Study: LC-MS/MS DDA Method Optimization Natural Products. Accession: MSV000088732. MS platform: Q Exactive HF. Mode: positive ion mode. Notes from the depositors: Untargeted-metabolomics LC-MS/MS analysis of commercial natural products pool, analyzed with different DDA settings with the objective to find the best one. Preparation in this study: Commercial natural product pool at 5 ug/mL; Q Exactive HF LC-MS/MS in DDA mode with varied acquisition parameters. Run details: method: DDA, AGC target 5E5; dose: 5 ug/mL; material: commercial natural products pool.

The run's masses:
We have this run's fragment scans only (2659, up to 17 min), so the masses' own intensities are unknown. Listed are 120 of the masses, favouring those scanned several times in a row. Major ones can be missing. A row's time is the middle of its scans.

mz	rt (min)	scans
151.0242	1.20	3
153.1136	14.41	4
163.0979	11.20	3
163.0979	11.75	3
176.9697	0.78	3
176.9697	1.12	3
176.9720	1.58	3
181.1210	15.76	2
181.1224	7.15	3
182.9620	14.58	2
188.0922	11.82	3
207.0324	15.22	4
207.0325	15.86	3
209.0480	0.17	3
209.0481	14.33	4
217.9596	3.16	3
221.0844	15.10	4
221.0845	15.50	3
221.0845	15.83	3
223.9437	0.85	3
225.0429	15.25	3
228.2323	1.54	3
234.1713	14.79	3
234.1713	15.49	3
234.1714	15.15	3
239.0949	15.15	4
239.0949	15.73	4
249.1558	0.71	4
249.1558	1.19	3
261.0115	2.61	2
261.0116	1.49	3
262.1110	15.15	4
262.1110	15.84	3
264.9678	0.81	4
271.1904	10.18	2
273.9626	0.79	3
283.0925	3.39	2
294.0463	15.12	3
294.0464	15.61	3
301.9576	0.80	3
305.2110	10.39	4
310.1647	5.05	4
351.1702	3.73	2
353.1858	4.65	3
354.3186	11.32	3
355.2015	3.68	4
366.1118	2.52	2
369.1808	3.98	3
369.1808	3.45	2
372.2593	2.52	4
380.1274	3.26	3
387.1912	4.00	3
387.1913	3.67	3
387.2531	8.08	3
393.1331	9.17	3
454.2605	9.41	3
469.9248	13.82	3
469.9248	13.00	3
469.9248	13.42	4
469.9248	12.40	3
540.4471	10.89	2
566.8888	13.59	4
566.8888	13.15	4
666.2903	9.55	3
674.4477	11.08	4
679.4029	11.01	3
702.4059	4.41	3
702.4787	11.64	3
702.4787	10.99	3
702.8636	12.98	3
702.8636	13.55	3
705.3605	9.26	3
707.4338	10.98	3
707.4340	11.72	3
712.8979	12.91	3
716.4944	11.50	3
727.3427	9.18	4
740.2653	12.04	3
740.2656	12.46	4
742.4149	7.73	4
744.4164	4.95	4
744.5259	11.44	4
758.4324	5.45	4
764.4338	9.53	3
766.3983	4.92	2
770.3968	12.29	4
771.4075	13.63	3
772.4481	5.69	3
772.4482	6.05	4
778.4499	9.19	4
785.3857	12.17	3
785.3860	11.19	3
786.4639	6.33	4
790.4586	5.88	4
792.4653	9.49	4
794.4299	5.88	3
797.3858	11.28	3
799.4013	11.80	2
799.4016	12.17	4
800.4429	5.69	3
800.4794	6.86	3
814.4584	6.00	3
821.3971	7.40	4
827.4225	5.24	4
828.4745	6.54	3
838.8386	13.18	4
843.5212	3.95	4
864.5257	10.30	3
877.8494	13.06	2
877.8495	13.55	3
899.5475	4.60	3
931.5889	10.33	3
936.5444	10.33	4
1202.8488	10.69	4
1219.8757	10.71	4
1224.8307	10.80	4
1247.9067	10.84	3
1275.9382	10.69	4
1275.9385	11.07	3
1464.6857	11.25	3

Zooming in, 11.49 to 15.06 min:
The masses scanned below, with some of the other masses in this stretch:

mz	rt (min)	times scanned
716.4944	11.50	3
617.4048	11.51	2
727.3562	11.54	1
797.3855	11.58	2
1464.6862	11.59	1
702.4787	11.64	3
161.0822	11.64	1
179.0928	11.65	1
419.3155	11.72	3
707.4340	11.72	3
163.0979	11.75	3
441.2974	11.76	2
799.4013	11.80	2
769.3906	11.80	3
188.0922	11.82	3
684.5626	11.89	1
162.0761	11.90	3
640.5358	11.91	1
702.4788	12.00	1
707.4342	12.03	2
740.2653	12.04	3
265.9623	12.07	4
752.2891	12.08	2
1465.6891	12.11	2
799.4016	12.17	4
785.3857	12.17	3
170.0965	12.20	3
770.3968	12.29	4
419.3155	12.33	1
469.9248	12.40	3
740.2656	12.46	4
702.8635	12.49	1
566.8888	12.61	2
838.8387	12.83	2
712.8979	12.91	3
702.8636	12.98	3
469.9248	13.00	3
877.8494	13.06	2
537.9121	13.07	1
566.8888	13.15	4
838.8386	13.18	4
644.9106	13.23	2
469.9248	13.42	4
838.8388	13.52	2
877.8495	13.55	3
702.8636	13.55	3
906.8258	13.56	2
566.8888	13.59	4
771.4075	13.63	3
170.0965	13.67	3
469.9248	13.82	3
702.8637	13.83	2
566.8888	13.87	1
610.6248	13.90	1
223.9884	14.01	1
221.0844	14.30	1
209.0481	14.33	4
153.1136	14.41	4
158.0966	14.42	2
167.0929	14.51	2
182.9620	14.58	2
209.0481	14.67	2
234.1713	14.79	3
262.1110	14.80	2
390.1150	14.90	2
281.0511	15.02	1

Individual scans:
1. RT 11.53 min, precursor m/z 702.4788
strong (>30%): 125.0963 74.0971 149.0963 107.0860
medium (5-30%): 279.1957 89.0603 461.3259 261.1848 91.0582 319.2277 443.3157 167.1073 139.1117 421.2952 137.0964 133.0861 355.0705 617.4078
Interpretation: The ion is C37H68NO11+. Confidence 0.98.
Fragment ions:
- 421.2952: C25H41O5+
- 319.2277: C20H31O3+
- 279.1957: C17H27O3+
- 261.1848: C17H25O2+
- 167.1073: C10H15O2+
- 149.0963: C10H13O+
- 139.1117: C9H15O+
- 137.0964: C9H13O+
- 125.0963: C8H13O+
- 107.0860: C8H11+

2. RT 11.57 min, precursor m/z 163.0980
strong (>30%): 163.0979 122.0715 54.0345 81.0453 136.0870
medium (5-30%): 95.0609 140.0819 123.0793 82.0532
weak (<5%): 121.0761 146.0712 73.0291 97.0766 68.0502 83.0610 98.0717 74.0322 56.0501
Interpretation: The ion is C8H11N4+. Confidence 1.00.
Fragment ions:
- 163.0979: C8H11N4+ (precursor)
- 136.0870: C7H10N3+ (HCN lost)
- 122.0715: C6H8N3+ (C2H3N lost)
- 121.0761: C7H9N2+ (CH2N2 lost)
- 95.0609: C5H7N2+ (C3H4N2 lost)
- 81.0453: C4H5N2+ (C4H6N2 lost)
- 54.0345: C3H4N+ (C5H7N3 lost)

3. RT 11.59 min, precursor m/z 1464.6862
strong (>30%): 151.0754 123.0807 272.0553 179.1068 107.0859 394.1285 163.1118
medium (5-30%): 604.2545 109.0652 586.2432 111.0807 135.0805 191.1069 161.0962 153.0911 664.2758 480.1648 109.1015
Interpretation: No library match. Formula: undetermined. Fragments with one fitting formula: 163.1118 C11H15O+, 135.0805 C9H11O+, 123.0807 C8H11O+, 111.0807 C7H11O+, 109.1015 C8H13+, 109.0652 C7H9O+, 107.0859 C8H11+.

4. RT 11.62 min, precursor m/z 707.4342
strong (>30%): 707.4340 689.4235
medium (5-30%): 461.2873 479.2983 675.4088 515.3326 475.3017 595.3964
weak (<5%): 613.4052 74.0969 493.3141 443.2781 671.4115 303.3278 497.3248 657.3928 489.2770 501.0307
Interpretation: [M+Na]+ of C37H64O11; a weak lead is CCC1(C2CCC(CC)(C3OC(C4OC(O)(CO)C(C)CC4C)CC3C)O2)CCC2(CC(O)C(C)C(C(C)C(OC)C(C)C(=O)O)O2)O1 or something close to it. Confidence 0.52.
Ranked candidates for C37H64O11 [M+Na]+:
- CCC1(C2CCC(CC)(C3OC(C4OC(O)(CO)C(C)CC4C)CC3C)O2)CCC2(CC(O)C(C)C(C(C)C(OC)C(C)C(=O)O)O2)O1 0.16
- Kijimicin, CCC(O)C1(C)CC(C)C(O)(C2CC(C)C(C3(C)CCC(C4CCC5(O4)OC(C(C)C(OC)C(C)C(=O)O)C(C)C(OC)C5C)O3)O2)O1 0.06
- CCC1(C2OC(C3OC(O)(CO)C(C)CC3C)CC2C)CCC(C2(C)CCC3(CC(O)C(C)C(C(C)C(CCCC(=O)O)OC)O3)O2)O1 0.06
- CCC(C(=O)O)C(OC)C(C)C1OC2(CCC(C)(C3CCC(CC)(C4OC(C5OC(O)(CO)C(C)CC5C)CC4C)O3)O2)CC(O)C1C 0.05
- none of these 0.67
Fragment ions:
- 707.4340: C37H64NaO11+ (precursor)
- 689.4235: C37H62NaO10+ (H2O lost)
- 675.4088: C36H60NaO10+ (CH4O lost)
- 493.3141: C26H46NaO7+
- 479.2983: C25H44NaO7+
- 461.2873: C25H42NaO6+
- 443.2781: C25H40NaO5+

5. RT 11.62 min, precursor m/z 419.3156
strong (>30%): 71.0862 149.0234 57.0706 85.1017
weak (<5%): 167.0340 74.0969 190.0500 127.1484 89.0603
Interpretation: Ion C26H43O4+, likely [M+H]+ of C26H42O4; structure open. Confidence 0.98. Class: Benzene and substituted derivatives.
Fragment ions:
- 149.0234: C8H5O3+
- 85.1017: C6H13+
- 71.0862: C5H11+
- 57.0706: C4H9+

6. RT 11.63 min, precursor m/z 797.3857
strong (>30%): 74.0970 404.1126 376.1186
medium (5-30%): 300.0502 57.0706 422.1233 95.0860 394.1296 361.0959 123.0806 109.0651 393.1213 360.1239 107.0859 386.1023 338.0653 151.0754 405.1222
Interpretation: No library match. Formula: undetermined. Fragments with one fitting formula: 123.0806 C8H11O+, 109.0651 C7H9O+, 107.0859 C8H11+, 95.0860 C7H11+.

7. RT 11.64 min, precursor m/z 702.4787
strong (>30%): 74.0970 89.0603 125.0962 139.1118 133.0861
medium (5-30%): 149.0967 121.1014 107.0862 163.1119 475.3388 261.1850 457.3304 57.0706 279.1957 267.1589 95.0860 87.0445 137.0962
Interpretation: The ion is C37H68NO11+. Confidence 0.98.
Fragment ions:
- 279.1957: C17H27O3+
- 267.1589: C15H23O4+
- 261.1850: C17H25O2+
- 163.1119: C11H15O+
- 149.0967: C10H13O+
- 139.1118: C9H15O+
- 137.0962: C9H13O+
- 125.0962: C8H13O+
- 121.1014: C9H13+
- 107.0862: C8H11+
- 95.0860: C7H11+
- 87.0445: C4H7O2+
- 57.0706: C4H9+

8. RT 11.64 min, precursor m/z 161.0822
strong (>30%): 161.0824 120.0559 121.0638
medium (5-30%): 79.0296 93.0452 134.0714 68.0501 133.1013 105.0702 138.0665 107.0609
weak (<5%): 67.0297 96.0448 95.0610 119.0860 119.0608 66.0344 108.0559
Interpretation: The ion is C8H9N4+. Confidence 1.00.
Fragment ions:
- 161.0824: C8H9N4+ (precursor)
- 134.0714: C7H8N3+ (HCN lost)
- 121.0638: C6H7N3+•
- 120.0559: C6H6N3+ (C2H3N lost)
- 119.0608: C7H7N2+ (CH2N2 lost)
- 108.0559: C5H6N3+ (C3H3N lost)
- 107.0609: C6H7N2+ (C2H2N2 lost)
- 95.0610: C5H7N2+ (C3H2N2 lost)
- 93.0452: C5H5N2+ (C3H4N2 lost)
- 79.0296: C4H3N2+ (C4H6N2 lost)
- 68.0501: C4H6N+ (C4H3N3 lost)
- 67.0297: C3H3N2+ (C5H6N2 lost)
- 66.0344: C4H4N+ (C4H5N3 lost)

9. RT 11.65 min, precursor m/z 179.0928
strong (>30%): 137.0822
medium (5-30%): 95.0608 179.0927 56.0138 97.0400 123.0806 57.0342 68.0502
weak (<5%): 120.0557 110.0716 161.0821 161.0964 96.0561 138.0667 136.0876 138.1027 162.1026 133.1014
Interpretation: Ion formula probably C8H11N4O+. Confidence 0.80.
Fragment ions:
- 179.0927: C8H11N4O+ (precursor)
- 137.0822: C6H9N4+ (C2H2O lost)
- 120.0557: C6H6N3+ (C2H5NO lost)
- 110.0716: C5H8N3+ (C3H3NO lost)
- 97.0400: C4H5N2O+ (C4H6N2 lost)
- 95.0608: C5H7N2+ (C3H4N2O lost)
- 68.0502: C4H6N+ (C4H5N3O lost)
- 57.0342: C3H5O+ (C5H6N4 lost)
- 56.0138: C2H2NO+ (C6H9N3 lost)

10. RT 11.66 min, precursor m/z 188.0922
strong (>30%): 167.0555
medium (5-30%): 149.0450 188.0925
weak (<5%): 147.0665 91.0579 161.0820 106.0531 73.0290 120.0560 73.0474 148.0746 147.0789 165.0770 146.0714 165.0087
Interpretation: Likely siloxane background ion. Confidence 0.95.

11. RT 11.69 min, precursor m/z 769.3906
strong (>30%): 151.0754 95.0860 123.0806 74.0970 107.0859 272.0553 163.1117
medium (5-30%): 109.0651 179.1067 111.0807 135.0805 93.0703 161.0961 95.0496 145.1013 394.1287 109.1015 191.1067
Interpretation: Ion C41H57N2O12+, likely [M+H]+ of C41H56N2O12; structure open. Confidence 0.86.
Ranked candidates for C41H56N2O12 [M+H]+:
- CCN(CC)C(=O)COc1cc2c(O)c3c(O)c(C)c4c(c13)C(=O)C(C)(OC=CC(OC)C(C)C(O)C(C)C(O)C(C)C(O)C(C)C=CC=C(C)C(=O)N2)O4 0.29
- CCCNCc1c2c(O)c3c(O)c(C)c4c(c3c1O)C(=O)C(C)(OC=CC(OC)C(C)C(OC(C)=O)C(C)C(O)C(C)C(O)C(C)C=CC=C(C)C(=O)N2)O4 0.07
- none of these 0.64
Fragment ions:
- 394.1287: C22H20NO6+
- 272.0553: C14H10NO5+
- 191.1067: C12H15O2+
- 179.1067: C11H15O2+
- 163.1117: C11H15O+
- 161.0961: C11H13O+
- 151.0754: C9H11O2+
- 145.1013: C11H13+
- 135.0805: C9H11O+
- 123.0806: C8H11O+
- 111.0807: C7H11O+
- 109.1015: C8H13+
- 109.0651: C7H9O+
- 107.0859: C8H11+
- 95.0860: C7H11+
- 95.0496: C6H7O+
- 93.0703: C7H9+
- 74.0970: C4H12N+

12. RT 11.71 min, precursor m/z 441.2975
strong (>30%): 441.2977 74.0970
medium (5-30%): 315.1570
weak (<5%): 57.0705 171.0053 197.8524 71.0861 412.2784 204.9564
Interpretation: The ion is C26H42NaO4+.

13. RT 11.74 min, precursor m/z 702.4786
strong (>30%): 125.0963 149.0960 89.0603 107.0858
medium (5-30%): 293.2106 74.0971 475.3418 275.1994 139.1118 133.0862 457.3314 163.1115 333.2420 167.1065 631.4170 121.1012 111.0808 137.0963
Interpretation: The ion is C37H68NO11+. Confidence 0.99.
Fragment ions:
- 333.2420: C21H33O3+
- 293.2106: C18H29O3+
- 167.1065: C10H15O2+
- 163.1115: C11H15O+
- 149.0960: C10H13O+
- 139.1118: C9H15O+
- 137.0963: C9H13O+
- 125.0963: C8H13O+
- 121.1012: C9H13+
- 111.0808: C7H11O+
- 107.0858: C8H11+

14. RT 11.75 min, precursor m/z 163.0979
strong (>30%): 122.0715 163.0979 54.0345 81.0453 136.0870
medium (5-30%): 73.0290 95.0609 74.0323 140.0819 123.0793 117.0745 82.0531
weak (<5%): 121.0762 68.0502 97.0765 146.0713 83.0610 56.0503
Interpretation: The ion is C8H11N4+. Confidence 1.00.
Fragment ions:
- 163.0979: C8H11N4+ (precursor)
- 136.0870: C7H10N3+ (HCN lost)
- 122.0715: C6H8N3+ (C2H3N lost)
- 95.0609: C5H7N2+ (C3H4N2 lost)
- 81.0453: C4H5N2+ (C4H6N2 lost)
- 54.0345: C3H4N+ (C5H7N3 lost)

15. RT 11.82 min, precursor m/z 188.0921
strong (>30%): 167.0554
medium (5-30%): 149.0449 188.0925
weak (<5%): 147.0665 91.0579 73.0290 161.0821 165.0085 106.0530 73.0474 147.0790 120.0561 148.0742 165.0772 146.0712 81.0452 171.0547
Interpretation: Likely siloxane background ion. Confidence 0.95.

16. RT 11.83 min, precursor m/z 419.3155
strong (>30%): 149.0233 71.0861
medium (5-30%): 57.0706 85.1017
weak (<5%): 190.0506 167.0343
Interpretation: Ion C26H43O4+, likely [M+H]+ of C26H42O4; structure open. Confidence 0.99.
Fragment ions:
- 149.0233: C8H5O3+
- 85.1017: C6H13+
- 71.0861: C5H11+
- 57.0706: C4H9+

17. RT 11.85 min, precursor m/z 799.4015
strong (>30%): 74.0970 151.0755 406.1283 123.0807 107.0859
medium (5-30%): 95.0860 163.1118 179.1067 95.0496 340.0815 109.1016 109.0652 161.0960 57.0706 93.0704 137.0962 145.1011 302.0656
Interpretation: Ion formula probably C42H59N2O13+. Confidence 0.61.
Fragment ions:
- 406.1283: C23H20NO6+
- 340.0815: C18H14NO6+
- 302.0656: C15H12NO6+
- 179.1067: C11H15O2+
- 163.1118: C11H15O+
- 161.0960: C11H13O+
- 151.0755: C9H11O2+
- 145.1011: C11H13+
- 137.0962: C9H13O+
- 123.0807: C8H11O+
- 109.1016: C8H13+
- 109.0652: C7H9O+
- 107.0859: C8H11+
- 95.0860: C7H11+
- 95.0496: C6H7O+
- 93.0704: C7H9+
- 74.0970: C4H12N+
- 57.0706: C4H9+

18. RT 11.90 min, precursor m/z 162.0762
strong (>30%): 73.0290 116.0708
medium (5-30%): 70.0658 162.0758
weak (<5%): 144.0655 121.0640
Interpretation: The ion is C6H12NO4+. Confidence 0.99.
Fragment ions:
- 162.0758: C6H12NO4+ (precursor)
- 116.0708: C5H10NO2+ (CH2O2 lost)
- 73.0290: C3H5O2+ (C3H7NO2 lost)
- 70.0658: C4H8N+ (C2H4O4 lost)

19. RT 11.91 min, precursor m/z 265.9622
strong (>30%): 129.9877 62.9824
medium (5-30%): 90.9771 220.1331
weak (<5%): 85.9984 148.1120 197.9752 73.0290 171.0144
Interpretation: Likely inorganic or metal-containing ion. Confidence 0.80.

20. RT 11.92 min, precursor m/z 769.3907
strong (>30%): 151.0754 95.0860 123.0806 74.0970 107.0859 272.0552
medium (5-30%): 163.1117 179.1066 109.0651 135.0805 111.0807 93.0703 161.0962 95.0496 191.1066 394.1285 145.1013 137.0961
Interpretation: Ion C41H57N2O12+, likely [M+H]+ of C41H56N2O12; structure open. Confidence 0.86.
Ranked candidates for C41H56N2O12 [M+H]+:
- CCN(CC)C(=O)COc1cc2c(O)c3c(O)c(C)c4c(c13)C(=O)C(C)(OC=CC(OC)C(C)C(O)C(C)C(O)C(C)C(O)C(C)C=CC=C(C)C(=O)N2)O4 0.29
- CCCNCc1c2c(O)c3c(O)c(C)c4c(c3c1O)C(=O)C(C)(OC=CC(OC)C(C)C(OC(C)=O)C(C)C(O)C(C)C(O)C(C)C=CC=C(C)C(=O)N2)O4 0.07
- none of these 0.64
Fragment ions:
- 394.1285: C22H20NO6+
- 272.0552: C14H10NO5+
- 191.1066: C12H15O2+
- 179.1066: C11H15O2+
- 163.1117: C11H15O+
- 161.0962: C11H13O+
- 151.0754: C9H11O2+
- 145.1013: C11H13+
- 137.0961: C9H13O+
- 135.0805: C9H11O+
- 123.0806: C8H11O+
- 111.0807: C7H11O+
- 109.0651: C7H9O+
- 107.0859: C8H11+
- 95.0860: C7H11+
- 95.0496: C6H7O+
- 93.0703: C7H9+
- 74.0970: C4H12N+

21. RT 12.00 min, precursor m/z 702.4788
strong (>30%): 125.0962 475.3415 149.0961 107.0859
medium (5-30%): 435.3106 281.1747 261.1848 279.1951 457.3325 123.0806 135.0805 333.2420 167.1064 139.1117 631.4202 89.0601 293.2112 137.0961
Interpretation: [M+NH4]+ of C37H64O11; a weak lead is CCC1(C2OC(C3OC(O)(CO)C(C)CC3C)CC2C)CCC(C2(C)CCC3(CC(OC)C(C)C(C(C)C(OC)C(C)C(=O)O)O3)O2)O1 or something close to it. Confidence 0.52.
Fragment ions:
- 631.4202: C37H59O8+
- 435.3106: C26H43O5+
- 333.2420: C21H33O3+
- 293.2112: C18H29O3+
- 281.1747: C16H25O4+
- 279.1951: C17H27O3+
- 261.1848: C17H25O2+
- 167.1064: C10H15O2+
- 149.0961: C10H13O+
- 139.1117: C9H15O+
- 137.0961: C9H13O+
- 135.0805: C9H11O+
- 125.0962: C8H13O+
- 123.0806: C8H11O+
- 107.0859: C8H11+

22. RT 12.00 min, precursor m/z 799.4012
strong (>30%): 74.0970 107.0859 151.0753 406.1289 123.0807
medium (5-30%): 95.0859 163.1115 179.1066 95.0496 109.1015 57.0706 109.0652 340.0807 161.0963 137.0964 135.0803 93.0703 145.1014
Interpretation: Ion formula probably C42H59N2O13+. Confidence 0.61.
Fragment ions:
- 406.1289: C23H20NO6+
- 179.1066: C11H15O2+
- 163.1115: C11H15O+
- 161.0963: C11H13O+
- 151.0753: C9H11O2+
- 145.1014: C11H13+
- 137.0964: C9H13O+
- 135.0803: C9H11O+
- 123.0807: C8H11O+
- 109.1015: C8H13+
- 109.0652: C7H9O+
- 107.0859: C8H11+
- 95.0859: C7H11+
- 95.0496: C6H7O+
- 93.0703: C7H9+
- 74.0970: C4H12N+
- 57.0706: C4H9+

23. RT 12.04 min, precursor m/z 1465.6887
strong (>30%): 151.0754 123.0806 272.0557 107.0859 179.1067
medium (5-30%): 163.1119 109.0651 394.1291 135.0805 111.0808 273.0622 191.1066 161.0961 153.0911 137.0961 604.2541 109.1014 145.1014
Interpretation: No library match. Formula: undetermined. Fragments with one fitting formula: 163.1119 C11H15O+, 161.0961 C11H13O+, 153.0911 C9H13O2+, 145.1014 C11H13+, 137.0961 C9H13O+, 135.0805 C9H11O+, 123.0806 C8H11O+, 111.0808 C7H11O+, 109.1014 C8H13+, 109.0651 C7H9O+, 107.0859 C8H11+.

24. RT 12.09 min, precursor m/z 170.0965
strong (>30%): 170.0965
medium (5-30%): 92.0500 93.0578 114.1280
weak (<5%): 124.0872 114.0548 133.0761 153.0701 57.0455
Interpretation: The ion is C12H12N+. Confidence 1.00. Class: Benzene and substituted derivatives.
Fragment ions:
- 170.0965: C12H12N+ (precursor)
- 153.0701: C12H9+ (NH3 lost)
- 93.0578: C6H7N+•
- 92.0500: C6H6N+ (C6H6 lost)

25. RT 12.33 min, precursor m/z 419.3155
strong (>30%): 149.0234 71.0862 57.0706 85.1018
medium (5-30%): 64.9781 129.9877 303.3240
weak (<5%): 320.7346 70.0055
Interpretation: Ion C26H43O4+, likely [M+H]+ of C26H42O4; structure open. Confidence 0.97. Class: Benzene and substituted derivatives.
Fragment ions:
- 149.0234: C8H5O3+
- 85.1018: C6H13+
- 71.0862: C5H11+
- 57.0706: C4H9+

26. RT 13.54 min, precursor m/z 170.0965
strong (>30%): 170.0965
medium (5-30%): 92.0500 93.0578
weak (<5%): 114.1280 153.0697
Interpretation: The ion is C12H12N+. Confidence 1.00.
Fragment ions:
- 170.0965: C12H12N+ (precursor)
- 153.0697: C12H9+ (NH3 lost)
- 93.0578: C6H7N+•
- 92.0500: C6H6N+ (C6H6 lost)

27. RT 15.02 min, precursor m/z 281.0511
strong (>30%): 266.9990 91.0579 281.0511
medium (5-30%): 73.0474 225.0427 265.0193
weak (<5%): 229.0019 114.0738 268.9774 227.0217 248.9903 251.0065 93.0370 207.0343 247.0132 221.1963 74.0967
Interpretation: Likely siloxane background ion. Confidence 0.95.

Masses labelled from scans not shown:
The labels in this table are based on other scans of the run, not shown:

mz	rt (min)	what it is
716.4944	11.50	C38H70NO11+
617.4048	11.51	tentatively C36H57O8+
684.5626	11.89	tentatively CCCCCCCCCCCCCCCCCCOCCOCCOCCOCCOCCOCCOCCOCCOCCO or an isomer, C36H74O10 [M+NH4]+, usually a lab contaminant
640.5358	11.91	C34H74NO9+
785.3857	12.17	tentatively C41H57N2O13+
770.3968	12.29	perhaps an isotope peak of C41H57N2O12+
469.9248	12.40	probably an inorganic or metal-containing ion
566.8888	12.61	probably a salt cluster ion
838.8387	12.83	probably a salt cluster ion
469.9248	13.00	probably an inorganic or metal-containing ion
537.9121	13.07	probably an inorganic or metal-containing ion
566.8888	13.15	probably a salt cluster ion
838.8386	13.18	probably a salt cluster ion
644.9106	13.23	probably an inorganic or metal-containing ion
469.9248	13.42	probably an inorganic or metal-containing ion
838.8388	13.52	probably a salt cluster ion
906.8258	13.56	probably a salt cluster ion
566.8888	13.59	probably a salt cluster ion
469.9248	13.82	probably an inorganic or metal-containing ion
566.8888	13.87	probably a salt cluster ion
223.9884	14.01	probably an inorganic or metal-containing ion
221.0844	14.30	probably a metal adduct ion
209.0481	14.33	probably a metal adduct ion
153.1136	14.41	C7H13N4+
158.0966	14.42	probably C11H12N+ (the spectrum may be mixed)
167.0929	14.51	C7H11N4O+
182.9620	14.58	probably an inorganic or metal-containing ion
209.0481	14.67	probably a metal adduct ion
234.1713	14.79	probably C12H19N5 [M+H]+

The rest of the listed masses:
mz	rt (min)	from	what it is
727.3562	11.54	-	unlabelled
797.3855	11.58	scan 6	unlabelled
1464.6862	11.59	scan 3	unlabelled
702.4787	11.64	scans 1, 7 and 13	C37H68NO11+
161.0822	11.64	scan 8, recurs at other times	C8H9N4+ (perhaps background, or a peak's tail)
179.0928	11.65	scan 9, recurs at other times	tentatively C8H11N4O+ (perhaps background, or a peak's tail)
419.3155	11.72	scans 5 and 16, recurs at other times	probably C26H42O4 [M+H]+ (perhaps background, or a peak's tail)
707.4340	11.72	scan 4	tentatively CCC1(C2CCC(CC)(C3OC(C4OC(O)(CO)C(C)CC4C)CC3C)O2)CCC2(CC(O)C(C)C(C(C)C(OC)C(C)C(=O)O)O2)O1 or an isomer, C37H64O11 [M+Na]+
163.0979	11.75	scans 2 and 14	C8H11N4+
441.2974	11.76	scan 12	probably C26H42NaO4+
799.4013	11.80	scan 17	tentatively C42H59N2O13+
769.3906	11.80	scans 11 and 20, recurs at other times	probably C41H56N2O12 [M+H]+ (perhaps background, or a peak's tail)
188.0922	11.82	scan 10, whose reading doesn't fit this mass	unlabelled
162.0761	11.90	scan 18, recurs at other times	C6H12NO4+ (perhaps background, or a peak's tail)
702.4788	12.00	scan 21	tentatively CCC1(C2OC(C3OC(O)(CO)C(C)CC3C)CC2C)CCC(C2(C)CCC3(CC(OC)C(C)C(C(C)C(OC)C(C)C(=O)O)O3)O2)O1 or an isomer, C37H64O11 [M+NH4]+
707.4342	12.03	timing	probably [M+Na]+ of the molecule that gives 702.4788 (C37H64O11)
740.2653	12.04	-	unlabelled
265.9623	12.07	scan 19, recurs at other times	probably an inorganic or metal-containing ion (perhaps background, or a peak's tail)
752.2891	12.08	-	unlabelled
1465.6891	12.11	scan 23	unlabelled
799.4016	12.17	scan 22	tentatively C42H59N2O13+
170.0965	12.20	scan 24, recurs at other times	C12H12N+ (perhaps background, or a peak's tail)
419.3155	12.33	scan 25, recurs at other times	probably C26H42O4 [M+H]+ (perhaps background, or a peak's tail)
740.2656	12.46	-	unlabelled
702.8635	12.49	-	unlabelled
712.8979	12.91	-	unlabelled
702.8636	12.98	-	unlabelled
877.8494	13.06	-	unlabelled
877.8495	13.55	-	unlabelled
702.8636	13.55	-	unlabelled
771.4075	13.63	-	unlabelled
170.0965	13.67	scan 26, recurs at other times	C12H12N+ (perhaps background, or a peak's tail)
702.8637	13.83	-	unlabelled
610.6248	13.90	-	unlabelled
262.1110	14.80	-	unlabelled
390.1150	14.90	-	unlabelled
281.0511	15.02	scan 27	probably a siloxane background ion

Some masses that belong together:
- At 12.00 min, 2 masses probably come from one molecule, tentatively CCC1(C2OC(C3OC(O)(CO)C(C)CC3C)CC2C)CCC(C2(C)CCC3(CC(OC)C(C)C(C(C)C(OC)C(C)C(=O)O)O3)O2)O1 or an isomer (C37H64O11): 702.4788 [M+NH4]+ and 707.4342 [M+Na]+.